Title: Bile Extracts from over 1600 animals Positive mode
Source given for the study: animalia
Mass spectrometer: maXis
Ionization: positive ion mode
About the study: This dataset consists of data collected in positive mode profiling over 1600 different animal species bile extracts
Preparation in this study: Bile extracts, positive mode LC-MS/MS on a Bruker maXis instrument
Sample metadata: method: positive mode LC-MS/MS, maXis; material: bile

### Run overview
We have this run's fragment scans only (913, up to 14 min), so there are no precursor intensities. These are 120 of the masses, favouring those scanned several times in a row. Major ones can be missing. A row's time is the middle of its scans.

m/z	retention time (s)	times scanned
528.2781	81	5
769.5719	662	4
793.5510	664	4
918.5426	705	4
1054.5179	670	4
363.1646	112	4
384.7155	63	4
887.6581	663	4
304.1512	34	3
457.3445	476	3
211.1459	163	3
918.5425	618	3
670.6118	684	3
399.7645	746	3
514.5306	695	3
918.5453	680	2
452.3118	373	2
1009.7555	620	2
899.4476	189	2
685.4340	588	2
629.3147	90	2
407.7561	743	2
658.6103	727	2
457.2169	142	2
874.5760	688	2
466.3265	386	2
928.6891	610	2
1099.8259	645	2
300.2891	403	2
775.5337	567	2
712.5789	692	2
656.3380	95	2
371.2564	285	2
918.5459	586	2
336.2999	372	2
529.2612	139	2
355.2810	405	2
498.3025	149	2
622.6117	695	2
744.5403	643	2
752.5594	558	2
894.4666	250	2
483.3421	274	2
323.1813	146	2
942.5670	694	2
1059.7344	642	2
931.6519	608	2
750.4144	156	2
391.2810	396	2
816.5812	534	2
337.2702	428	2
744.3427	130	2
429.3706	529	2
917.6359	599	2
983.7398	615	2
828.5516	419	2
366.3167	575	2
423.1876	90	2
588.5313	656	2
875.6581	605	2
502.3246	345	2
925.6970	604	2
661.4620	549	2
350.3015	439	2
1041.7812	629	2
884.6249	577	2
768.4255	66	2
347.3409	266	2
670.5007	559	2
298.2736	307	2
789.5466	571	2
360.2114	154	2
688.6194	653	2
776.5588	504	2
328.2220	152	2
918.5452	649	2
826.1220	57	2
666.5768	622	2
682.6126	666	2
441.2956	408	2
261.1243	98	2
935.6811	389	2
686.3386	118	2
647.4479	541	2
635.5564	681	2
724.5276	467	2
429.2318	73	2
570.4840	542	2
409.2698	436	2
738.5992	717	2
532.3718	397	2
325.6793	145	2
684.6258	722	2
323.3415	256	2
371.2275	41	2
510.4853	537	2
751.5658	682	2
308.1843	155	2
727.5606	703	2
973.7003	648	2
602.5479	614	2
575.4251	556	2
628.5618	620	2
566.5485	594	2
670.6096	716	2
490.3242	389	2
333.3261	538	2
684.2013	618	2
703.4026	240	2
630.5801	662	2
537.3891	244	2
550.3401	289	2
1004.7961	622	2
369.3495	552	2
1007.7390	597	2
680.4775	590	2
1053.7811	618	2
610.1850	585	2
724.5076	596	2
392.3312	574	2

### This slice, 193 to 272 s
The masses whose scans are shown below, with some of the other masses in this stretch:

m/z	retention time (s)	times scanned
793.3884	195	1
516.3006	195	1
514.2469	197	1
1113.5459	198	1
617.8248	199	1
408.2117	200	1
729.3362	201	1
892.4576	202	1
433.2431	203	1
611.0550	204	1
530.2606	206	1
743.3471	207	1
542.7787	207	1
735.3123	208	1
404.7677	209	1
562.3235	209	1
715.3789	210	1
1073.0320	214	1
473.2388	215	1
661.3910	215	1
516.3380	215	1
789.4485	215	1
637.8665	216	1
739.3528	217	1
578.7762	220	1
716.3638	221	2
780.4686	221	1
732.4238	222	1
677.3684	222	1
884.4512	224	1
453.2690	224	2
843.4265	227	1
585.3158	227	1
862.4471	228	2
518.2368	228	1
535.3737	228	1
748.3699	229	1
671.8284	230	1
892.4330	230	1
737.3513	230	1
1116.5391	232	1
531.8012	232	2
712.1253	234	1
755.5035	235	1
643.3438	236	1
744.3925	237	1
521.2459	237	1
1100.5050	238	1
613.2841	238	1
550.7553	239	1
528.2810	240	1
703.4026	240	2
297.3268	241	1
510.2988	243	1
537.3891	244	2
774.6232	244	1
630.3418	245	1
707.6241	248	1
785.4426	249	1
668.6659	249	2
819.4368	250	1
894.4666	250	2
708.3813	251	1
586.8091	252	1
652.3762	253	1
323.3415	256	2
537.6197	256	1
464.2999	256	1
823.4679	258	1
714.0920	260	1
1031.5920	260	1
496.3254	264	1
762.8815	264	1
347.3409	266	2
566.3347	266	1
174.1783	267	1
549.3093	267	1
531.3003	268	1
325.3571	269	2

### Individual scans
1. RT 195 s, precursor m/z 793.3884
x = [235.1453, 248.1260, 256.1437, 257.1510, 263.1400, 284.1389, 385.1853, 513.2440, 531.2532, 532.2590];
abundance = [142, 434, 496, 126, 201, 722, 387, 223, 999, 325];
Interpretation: Best ion formula, uncertain: C39H53N8O10+.
Chance of each structure for C39H52N8O10 [M+H]+: CC(C)C(N)C(=O)NC(Cc1ccc(O)cc1)C(=O)N1CCCC1C(=O)NC(Cc1c[nH]c2ccccc12)C(=O)NC(C(=O)NC(CCC(N)=O)C(=O)O)C(C)O 22% | none of these 78%
Peaks: 235.1453: C13H19N2O2+ | 263.1400: C14H19N2O3+

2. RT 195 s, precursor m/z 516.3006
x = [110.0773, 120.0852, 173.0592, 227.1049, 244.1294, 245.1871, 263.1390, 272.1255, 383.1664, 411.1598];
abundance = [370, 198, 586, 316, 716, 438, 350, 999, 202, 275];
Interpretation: Best ion formula, uncertain: C23H42N5O8+.
Peaks: 227.1049: C10H15N2O4+ | 244.1294: C10H18N3O4+ | 245.1871: C12H25N2O3+ | 272.1255: C11H18N3O5+

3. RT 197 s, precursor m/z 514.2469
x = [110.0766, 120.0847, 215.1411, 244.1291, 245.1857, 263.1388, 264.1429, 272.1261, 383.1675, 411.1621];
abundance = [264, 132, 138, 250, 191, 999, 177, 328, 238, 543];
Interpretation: Formula: undetermined. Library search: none.

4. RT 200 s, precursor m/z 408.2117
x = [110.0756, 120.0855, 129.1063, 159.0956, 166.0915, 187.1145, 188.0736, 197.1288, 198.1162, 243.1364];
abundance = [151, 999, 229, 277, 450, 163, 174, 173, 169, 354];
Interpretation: C20H30N3O6+; most likely C20H29N3O6 as [M+H]+. No structure assigned.

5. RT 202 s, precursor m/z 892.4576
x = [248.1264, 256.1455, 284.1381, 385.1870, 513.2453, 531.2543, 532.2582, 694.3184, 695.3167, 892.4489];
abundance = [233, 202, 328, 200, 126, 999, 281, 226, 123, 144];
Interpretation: Likely CC(C)C(N)C(=O)NC(C(=O)NC(Cc1ccc(O)cc1)C(=O)N1CCCC1C(=O)NC(Cc1c[nH]c2ccccc12)C(=O)NC(C(=O)NC(CCC(N)=O)C(=O)O)C(C)O)C(C)C or a close isomer (C44H61N9O11, [M+H]+).
Peaks: 256.1455: C15H18N3O+

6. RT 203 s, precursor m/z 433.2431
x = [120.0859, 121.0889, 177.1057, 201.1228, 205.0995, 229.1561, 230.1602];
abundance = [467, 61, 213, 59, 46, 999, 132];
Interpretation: C22H33N4O5+; most likely C22H32N4O5 as [M+H]+. No structure assigned.
Chance of each structure for C22H32N4O5 [M+H]+: CCC(C)C(NC(=O)C1CCCN1C(=O)C(Cc1ccccc1)NC(=O)CN)C(=O)O (in silico) 7% | CC(C)CC(NC(=O)C1CCCN1C(=O)C(Cc1ccccc1)NC(=O)CN)C(=O)O (in silico) 3% | none of these 90%
Peaks: 201.1228: C9H17N2O3+ | 205.0995: C11H13N2O2+ | 229.1561: C11H21N2O3+

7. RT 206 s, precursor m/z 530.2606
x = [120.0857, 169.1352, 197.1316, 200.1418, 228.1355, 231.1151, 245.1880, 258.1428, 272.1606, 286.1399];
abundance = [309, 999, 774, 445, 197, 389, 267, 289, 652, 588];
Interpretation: By mass alone: 169.1352 C9H17N2O+. Formula: undetermined. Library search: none.

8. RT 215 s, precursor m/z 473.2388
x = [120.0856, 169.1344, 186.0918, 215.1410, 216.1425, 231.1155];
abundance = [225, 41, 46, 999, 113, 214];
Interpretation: Ion formula C24H33N4O6+; adduct and structure open.
Peaks: 169.1344: C9H17N2O+ | 186.0918: C12H12NO+ | 215.1410: C10H19N2O3+ | 231.1155: C13H15N2O2+

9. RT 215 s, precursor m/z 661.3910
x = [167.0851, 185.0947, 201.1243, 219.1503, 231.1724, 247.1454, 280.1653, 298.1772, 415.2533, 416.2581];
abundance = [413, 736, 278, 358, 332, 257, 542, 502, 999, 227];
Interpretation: Best ion formula, uncertain: C33H53N6O8+. This scan alone may not settle the call.
Peaks: 167.0851: C13H11+ | 201.1243: C9H17N2O3+ | 219.1503: C13H19N2O+ | 231.1724: C11H23N2O3+ | 247.1454: C14H19N2O2+ | 298.1772: C14H24N3O4+ | 415.2533: C14H35N6O8+

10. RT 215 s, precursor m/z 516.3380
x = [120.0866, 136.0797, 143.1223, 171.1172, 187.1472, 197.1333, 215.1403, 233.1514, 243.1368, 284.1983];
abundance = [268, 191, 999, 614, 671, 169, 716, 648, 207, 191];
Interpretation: C24H46N5O7+; most likely C24H45N5O7 as [M+H]+. No structure assigned.
Peaks: 171.1172: C13H15+ | 197.1333: C15H17+ | 215.1403: C10H19N2O3+ | 233.1514: C10H21N2O4+ | 243.1368: C11H19N2O4+ | 284.1983: C14H26N3O3+

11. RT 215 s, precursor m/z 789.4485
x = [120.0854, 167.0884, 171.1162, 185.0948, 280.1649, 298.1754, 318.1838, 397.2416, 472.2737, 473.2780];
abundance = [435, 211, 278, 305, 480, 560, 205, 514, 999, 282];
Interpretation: C38H61N8O10+; most likely C38H60N8O10 as [M+H]+. No structure assigned.
Peaks: 318.1838: C17H24N3O3+

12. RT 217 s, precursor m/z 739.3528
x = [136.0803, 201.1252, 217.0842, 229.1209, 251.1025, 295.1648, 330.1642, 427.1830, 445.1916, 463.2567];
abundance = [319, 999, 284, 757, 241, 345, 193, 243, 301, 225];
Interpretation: C33H51N6O13+; most likely C33H50N6O13 as [M+H]+. No structure assigned.
Peaks: 201.1252: C9H17N2O3+

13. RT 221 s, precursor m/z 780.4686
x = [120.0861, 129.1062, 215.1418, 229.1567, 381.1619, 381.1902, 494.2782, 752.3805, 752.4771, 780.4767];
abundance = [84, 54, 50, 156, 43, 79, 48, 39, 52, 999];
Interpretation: Precursor loses CO to 752.4771. Formula: undetermined. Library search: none.

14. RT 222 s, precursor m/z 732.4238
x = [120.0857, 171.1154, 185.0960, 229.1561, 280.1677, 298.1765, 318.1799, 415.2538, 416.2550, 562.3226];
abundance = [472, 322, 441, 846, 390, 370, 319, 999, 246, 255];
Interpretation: C36H58N7O9+; most likely C36H57N7O9 as [M+H]+. No structure assigned.
Peaks: 185.0960: C13H13O+ | 229.1561: C11H21N2O3+ | 280.1677: C14H22N3O3+ | 318.1799: C12H24N5O5+

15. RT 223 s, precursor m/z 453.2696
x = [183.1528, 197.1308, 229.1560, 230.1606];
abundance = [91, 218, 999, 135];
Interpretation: Best ion formula, uncertain: C22H37N4O6+.
Peaks: 197.1308: C10H17N2O2+ | 229.1560: C11H21N2O3+

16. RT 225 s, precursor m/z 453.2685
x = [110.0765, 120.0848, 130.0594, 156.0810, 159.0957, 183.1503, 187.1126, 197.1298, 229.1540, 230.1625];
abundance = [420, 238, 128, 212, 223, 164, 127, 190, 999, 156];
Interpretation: Best ion formula, uncertain: C22H37N4O6+. This scan alone may not settle the call.
Peaks: 156.0810: C11H10N+ | 183.1503: C10H19N2O+ | 187.1126: C13H15O+ | 197.1298: C10H17N2O2+ | 229.1540: C11H21N2O3+

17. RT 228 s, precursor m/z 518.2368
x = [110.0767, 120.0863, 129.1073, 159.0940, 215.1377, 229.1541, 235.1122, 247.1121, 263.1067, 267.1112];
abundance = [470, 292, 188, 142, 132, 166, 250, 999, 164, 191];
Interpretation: Formula: undetermined. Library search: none.

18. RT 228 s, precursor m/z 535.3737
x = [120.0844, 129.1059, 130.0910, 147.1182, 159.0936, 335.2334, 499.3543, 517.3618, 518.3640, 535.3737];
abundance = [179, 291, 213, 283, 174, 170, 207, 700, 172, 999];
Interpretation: Ion formula C30H51N2O6+; adduct and structure open.

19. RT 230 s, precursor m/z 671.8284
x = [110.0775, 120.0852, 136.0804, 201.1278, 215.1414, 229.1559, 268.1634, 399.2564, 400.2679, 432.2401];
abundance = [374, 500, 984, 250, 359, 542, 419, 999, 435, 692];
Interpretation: Formula: undetermined. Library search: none.

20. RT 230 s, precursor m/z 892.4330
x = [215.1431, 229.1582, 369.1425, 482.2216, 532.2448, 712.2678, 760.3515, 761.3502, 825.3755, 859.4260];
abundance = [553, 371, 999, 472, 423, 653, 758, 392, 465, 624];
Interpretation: Formula: undetermined. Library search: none.

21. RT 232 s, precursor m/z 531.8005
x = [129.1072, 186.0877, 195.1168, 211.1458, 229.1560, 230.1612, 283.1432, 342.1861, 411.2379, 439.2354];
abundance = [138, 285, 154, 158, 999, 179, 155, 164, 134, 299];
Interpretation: Formula: undetermined. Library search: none.

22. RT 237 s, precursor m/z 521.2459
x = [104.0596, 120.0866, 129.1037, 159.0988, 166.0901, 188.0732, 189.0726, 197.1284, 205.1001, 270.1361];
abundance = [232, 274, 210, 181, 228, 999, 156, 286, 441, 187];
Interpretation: By mass alone: 129.1037 C6H13N2O+. Formula: undetermined. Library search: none.

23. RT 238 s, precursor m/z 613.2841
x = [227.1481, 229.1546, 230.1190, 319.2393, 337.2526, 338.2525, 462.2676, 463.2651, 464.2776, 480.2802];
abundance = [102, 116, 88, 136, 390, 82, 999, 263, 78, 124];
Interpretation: Tentatively 3-Sulfocholyltaurine, CC(CCC(=O)NCCS(=O)(=O)O)C1CCC2C3C(O)CC4CC(OS(=O)(=O)O)CCC4(C)C3CC(O)C12C or a related isomer (C26H45NO10S2, [M+NH4]+). Likely class: Steroids and steroid derivatives.
Chance of each structure for C26H45NO10S2 [M+NH4]+: 3-Sulfocholyltaurine, CC(CCC(=O)NCCS(=O)(=O)O)C1CCC2C3C(O)CC4CC(OS(=O)(=O)O)CCC4(C)C3CC(O)C12C 27% | CC(CCC(=O)NCCS(=O)(=O)O)C1CCC2C3C(OS(=O)(=O)O)CC4CC(O)CCC4(C)C3CC(O)C12C 14% | CC(CCC(=O)NCCS(=O)(=O)O)C1CCC2C3C(O)CC4CC(O)CCC4(C)C3CC(OS(=O)(=O)O)C12C (in silico) 3% | none of these 56%
Peaks: 227.1481: C13H23OS+ | 229.1546: C11H21N2O3+ | 230.1190: C14H16NO2+ | 319.2393: C19H31N2O2+ | 338.2525: C20H36NOS+

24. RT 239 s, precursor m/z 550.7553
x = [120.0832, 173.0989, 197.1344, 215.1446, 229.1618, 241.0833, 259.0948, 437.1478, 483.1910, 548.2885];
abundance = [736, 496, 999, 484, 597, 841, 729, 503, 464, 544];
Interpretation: Formula: undetermined. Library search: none.

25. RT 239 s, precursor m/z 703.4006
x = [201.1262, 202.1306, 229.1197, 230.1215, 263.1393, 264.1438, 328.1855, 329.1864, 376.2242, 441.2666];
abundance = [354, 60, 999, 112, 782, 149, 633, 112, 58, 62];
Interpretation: C35H55N6O9+; most likely C35H54N6O9 as [M+H]+. No structure assigned.
Peaks: 263.1393: C14H19N2O3+ | 376.2242: C20H30N3O4+

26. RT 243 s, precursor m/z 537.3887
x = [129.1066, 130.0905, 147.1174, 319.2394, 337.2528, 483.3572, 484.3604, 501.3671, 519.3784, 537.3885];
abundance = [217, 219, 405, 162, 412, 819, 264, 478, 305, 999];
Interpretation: Neutral formula C30H52N2O6 ([M+H]+); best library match Lys-CA, SMILES CC(CCC(=O)NC(CCCCN)C(=O)O)C1CCC2C3C(O)CC4CC(O)CCC4(C)C3CC(O)C12C.
Peaks: 147.1174: C11H15+ | 319.2394: C19H31N2O2+ | 337.2528: C19H33N2O3+ | 501.3671: C30H49N2O4+ | 519.3784: C30H51N2O5+ | 537.3885: precursor

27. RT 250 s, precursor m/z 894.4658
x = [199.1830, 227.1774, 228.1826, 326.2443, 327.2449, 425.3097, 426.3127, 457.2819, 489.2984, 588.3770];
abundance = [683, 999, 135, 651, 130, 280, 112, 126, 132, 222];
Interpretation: Best ion formula, uncertain: C47H65N7NaO9+. This ion alone may not settle the call.
Peaks: 199.1830: C11H23N2O+

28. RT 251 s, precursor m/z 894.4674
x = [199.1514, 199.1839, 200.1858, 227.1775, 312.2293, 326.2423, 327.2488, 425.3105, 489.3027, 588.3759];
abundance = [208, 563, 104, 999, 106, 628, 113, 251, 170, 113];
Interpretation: Best ion formula, uncertain: C47H65N7NaO9+. This ion alone may not settle the call.
Peaks: 327.2488: C13H32N6NaO2+

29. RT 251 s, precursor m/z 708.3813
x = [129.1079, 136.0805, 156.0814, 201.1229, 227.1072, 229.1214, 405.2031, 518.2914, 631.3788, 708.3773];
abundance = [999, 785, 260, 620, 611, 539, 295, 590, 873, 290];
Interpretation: By mass alone: 156.0814 C11H10N+. Formula: undetermined. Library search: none.

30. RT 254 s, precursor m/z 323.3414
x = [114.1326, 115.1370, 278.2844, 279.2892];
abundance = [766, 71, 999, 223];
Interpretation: Best ion formula, uncertain: C21H43N2+.
Peaks: 278.2844: C19H36N+

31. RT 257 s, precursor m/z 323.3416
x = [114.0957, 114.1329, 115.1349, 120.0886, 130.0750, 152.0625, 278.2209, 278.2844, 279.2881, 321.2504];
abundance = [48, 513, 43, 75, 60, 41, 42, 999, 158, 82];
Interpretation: Best ion formula, uncertain: C21H43N2+.
Peaks: 278.2844: C19H36N+

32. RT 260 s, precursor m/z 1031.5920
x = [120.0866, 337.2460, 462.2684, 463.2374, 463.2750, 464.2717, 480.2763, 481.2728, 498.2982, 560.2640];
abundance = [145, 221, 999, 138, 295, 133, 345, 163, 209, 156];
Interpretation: Best ion formula, uncertain: C52H91N2O14S2+.

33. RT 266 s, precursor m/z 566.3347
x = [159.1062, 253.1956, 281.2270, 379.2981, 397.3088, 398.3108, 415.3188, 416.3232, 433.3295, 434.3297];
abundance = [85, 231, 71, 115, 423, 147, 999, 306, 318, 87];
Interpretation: Ion formula C27H52NO9S+; adduct and structure open.

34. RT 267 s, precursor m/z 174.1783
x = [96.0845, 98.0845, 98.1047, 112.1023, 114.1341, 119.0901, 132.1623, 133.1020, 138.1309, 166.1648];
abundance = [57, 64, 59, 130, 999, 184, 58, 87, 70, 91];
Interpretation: Formula: undetermined. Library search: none.

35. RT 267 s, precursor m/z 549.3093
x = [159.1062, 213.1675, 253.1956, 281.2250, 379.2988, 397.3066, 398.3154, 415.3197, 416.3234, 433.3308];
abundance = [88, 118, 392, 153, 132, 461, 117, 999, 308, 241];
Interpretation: Ion formula C27H49O9S+; adduct and structure open. This scan alone may not settle the call. Much of the strong signal is not assigned to this ion.

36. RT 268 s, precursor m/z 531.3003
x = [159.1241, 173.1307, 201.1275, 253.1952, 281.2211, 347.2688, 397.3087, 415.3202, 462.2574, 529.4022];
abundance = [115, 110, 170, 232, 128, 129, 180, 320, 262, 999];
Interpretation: Best ion formula, uncertain: C27H47O8S+. This scan alone may not settle the call. Much of the strong signal is not assigned to this ion.

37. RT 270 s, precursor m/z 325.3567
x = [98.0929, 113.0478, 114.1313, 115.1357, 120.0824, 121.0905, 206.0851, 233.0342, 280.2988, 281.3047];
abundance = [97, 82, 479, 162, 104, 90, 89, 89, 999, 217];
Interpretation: By mass alone: 120.0824 C8H10N+. Formula: undetermined. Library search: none.

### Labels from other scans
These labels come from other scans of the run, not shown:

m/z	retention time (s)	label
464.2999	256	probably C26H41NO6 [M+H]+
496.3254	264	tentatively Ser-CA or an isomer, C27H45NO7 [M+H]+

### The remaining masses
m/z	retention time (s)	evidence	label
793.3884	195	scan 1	tentatively C39H53N8O10+
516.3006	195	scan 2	tentatively C23H42N5O8+
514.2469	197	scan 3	unknown
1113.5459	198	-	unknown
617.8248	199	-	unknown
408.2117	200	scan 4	probably C20H29N3O6 [M+H]+
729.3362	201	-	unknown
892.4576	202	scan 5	likely CC(C)C(N)C(=O)NC(C(=O)NC(Cc1ccc(O)cc1)C(=O)N1CCCC1C(=O)NC(Cc1c[nH]c2ccccc12)C(=O)NC(C(=O)NC(CCC(N)=O)C(=O)O)C(C)O)C(C)C or an isomer, C44H61N9O11 [M+H]+
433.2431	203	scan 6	probably C22H32N4O5 [M+H]+
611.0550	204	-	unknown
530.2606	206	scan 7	unknown
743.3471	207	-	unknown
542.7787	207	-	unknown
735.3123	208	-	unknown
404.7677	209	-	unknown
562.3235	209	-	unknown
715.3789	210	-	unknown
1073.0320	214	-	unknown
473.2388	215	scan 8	C24H33N4O6+
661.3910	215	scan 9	tentatively C33H53N6O8+
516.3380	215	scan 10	probably C24H45N5O7 [M+H]+
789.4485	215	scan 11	probably C38H60N8O10 [M+H]+
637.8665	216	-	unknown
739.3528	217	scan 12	probably C33H50N6O13 [M+H]+
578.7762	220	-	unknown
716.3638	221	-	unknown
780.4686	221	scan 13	unknown
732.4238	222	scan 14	probably C36H57N7O9 [M+H]+
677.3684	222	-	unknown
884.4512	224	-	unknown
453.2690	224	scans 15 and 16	tentatively C22H37N4O6+
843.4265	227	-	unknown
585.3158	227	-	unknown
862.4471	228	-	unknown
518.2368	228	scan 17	unknown
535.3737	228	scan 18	probably C30H51N2O6+
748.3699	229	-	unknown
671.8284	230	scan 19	unknown
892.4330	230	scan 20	unknown
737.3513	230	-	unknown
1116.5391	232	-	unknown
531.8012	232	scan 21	unknown
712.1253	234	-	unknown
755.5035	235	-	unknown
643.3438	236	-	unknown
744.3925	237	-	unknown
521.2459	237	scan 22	unknown
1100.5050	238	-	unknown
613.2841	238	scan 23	tentatively 3-Sulfocholyltaurine or an isomer, C26H45NO10S2 [M+NH4]+
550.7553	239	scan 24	unknown
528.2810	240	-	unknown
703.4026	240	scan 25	probably C35H54N6O9 [M+H]+
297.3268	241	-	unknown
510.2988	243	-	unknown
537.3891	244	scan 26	putatively Lys-CA, C30H52N2O6 [M+H]+
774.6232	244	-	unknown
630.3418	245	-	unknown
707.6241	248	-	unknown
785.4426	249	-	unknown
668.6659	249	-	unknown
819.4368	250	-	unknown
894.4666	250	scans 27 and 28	tentatively C47H65N7NaO9+
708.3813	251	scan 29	unknown
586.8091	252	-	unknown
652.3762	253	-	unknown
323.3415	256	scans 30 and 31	tentatively C21H43N2+
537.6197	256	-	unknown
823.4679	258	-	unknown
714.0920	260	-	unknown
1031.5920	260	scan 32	tentatively C52H91N2O14S2+
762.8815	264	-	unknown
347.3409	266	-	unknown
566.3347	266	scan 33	probably C27H52NO9S+
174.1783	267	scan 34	unknown
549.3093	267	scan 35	probably C27H49O9S+ (the spectrum may be mixed)
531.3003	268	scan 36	tentatively C27H47O8S+ (the spectrum may be mixed)
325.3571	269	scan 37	unknown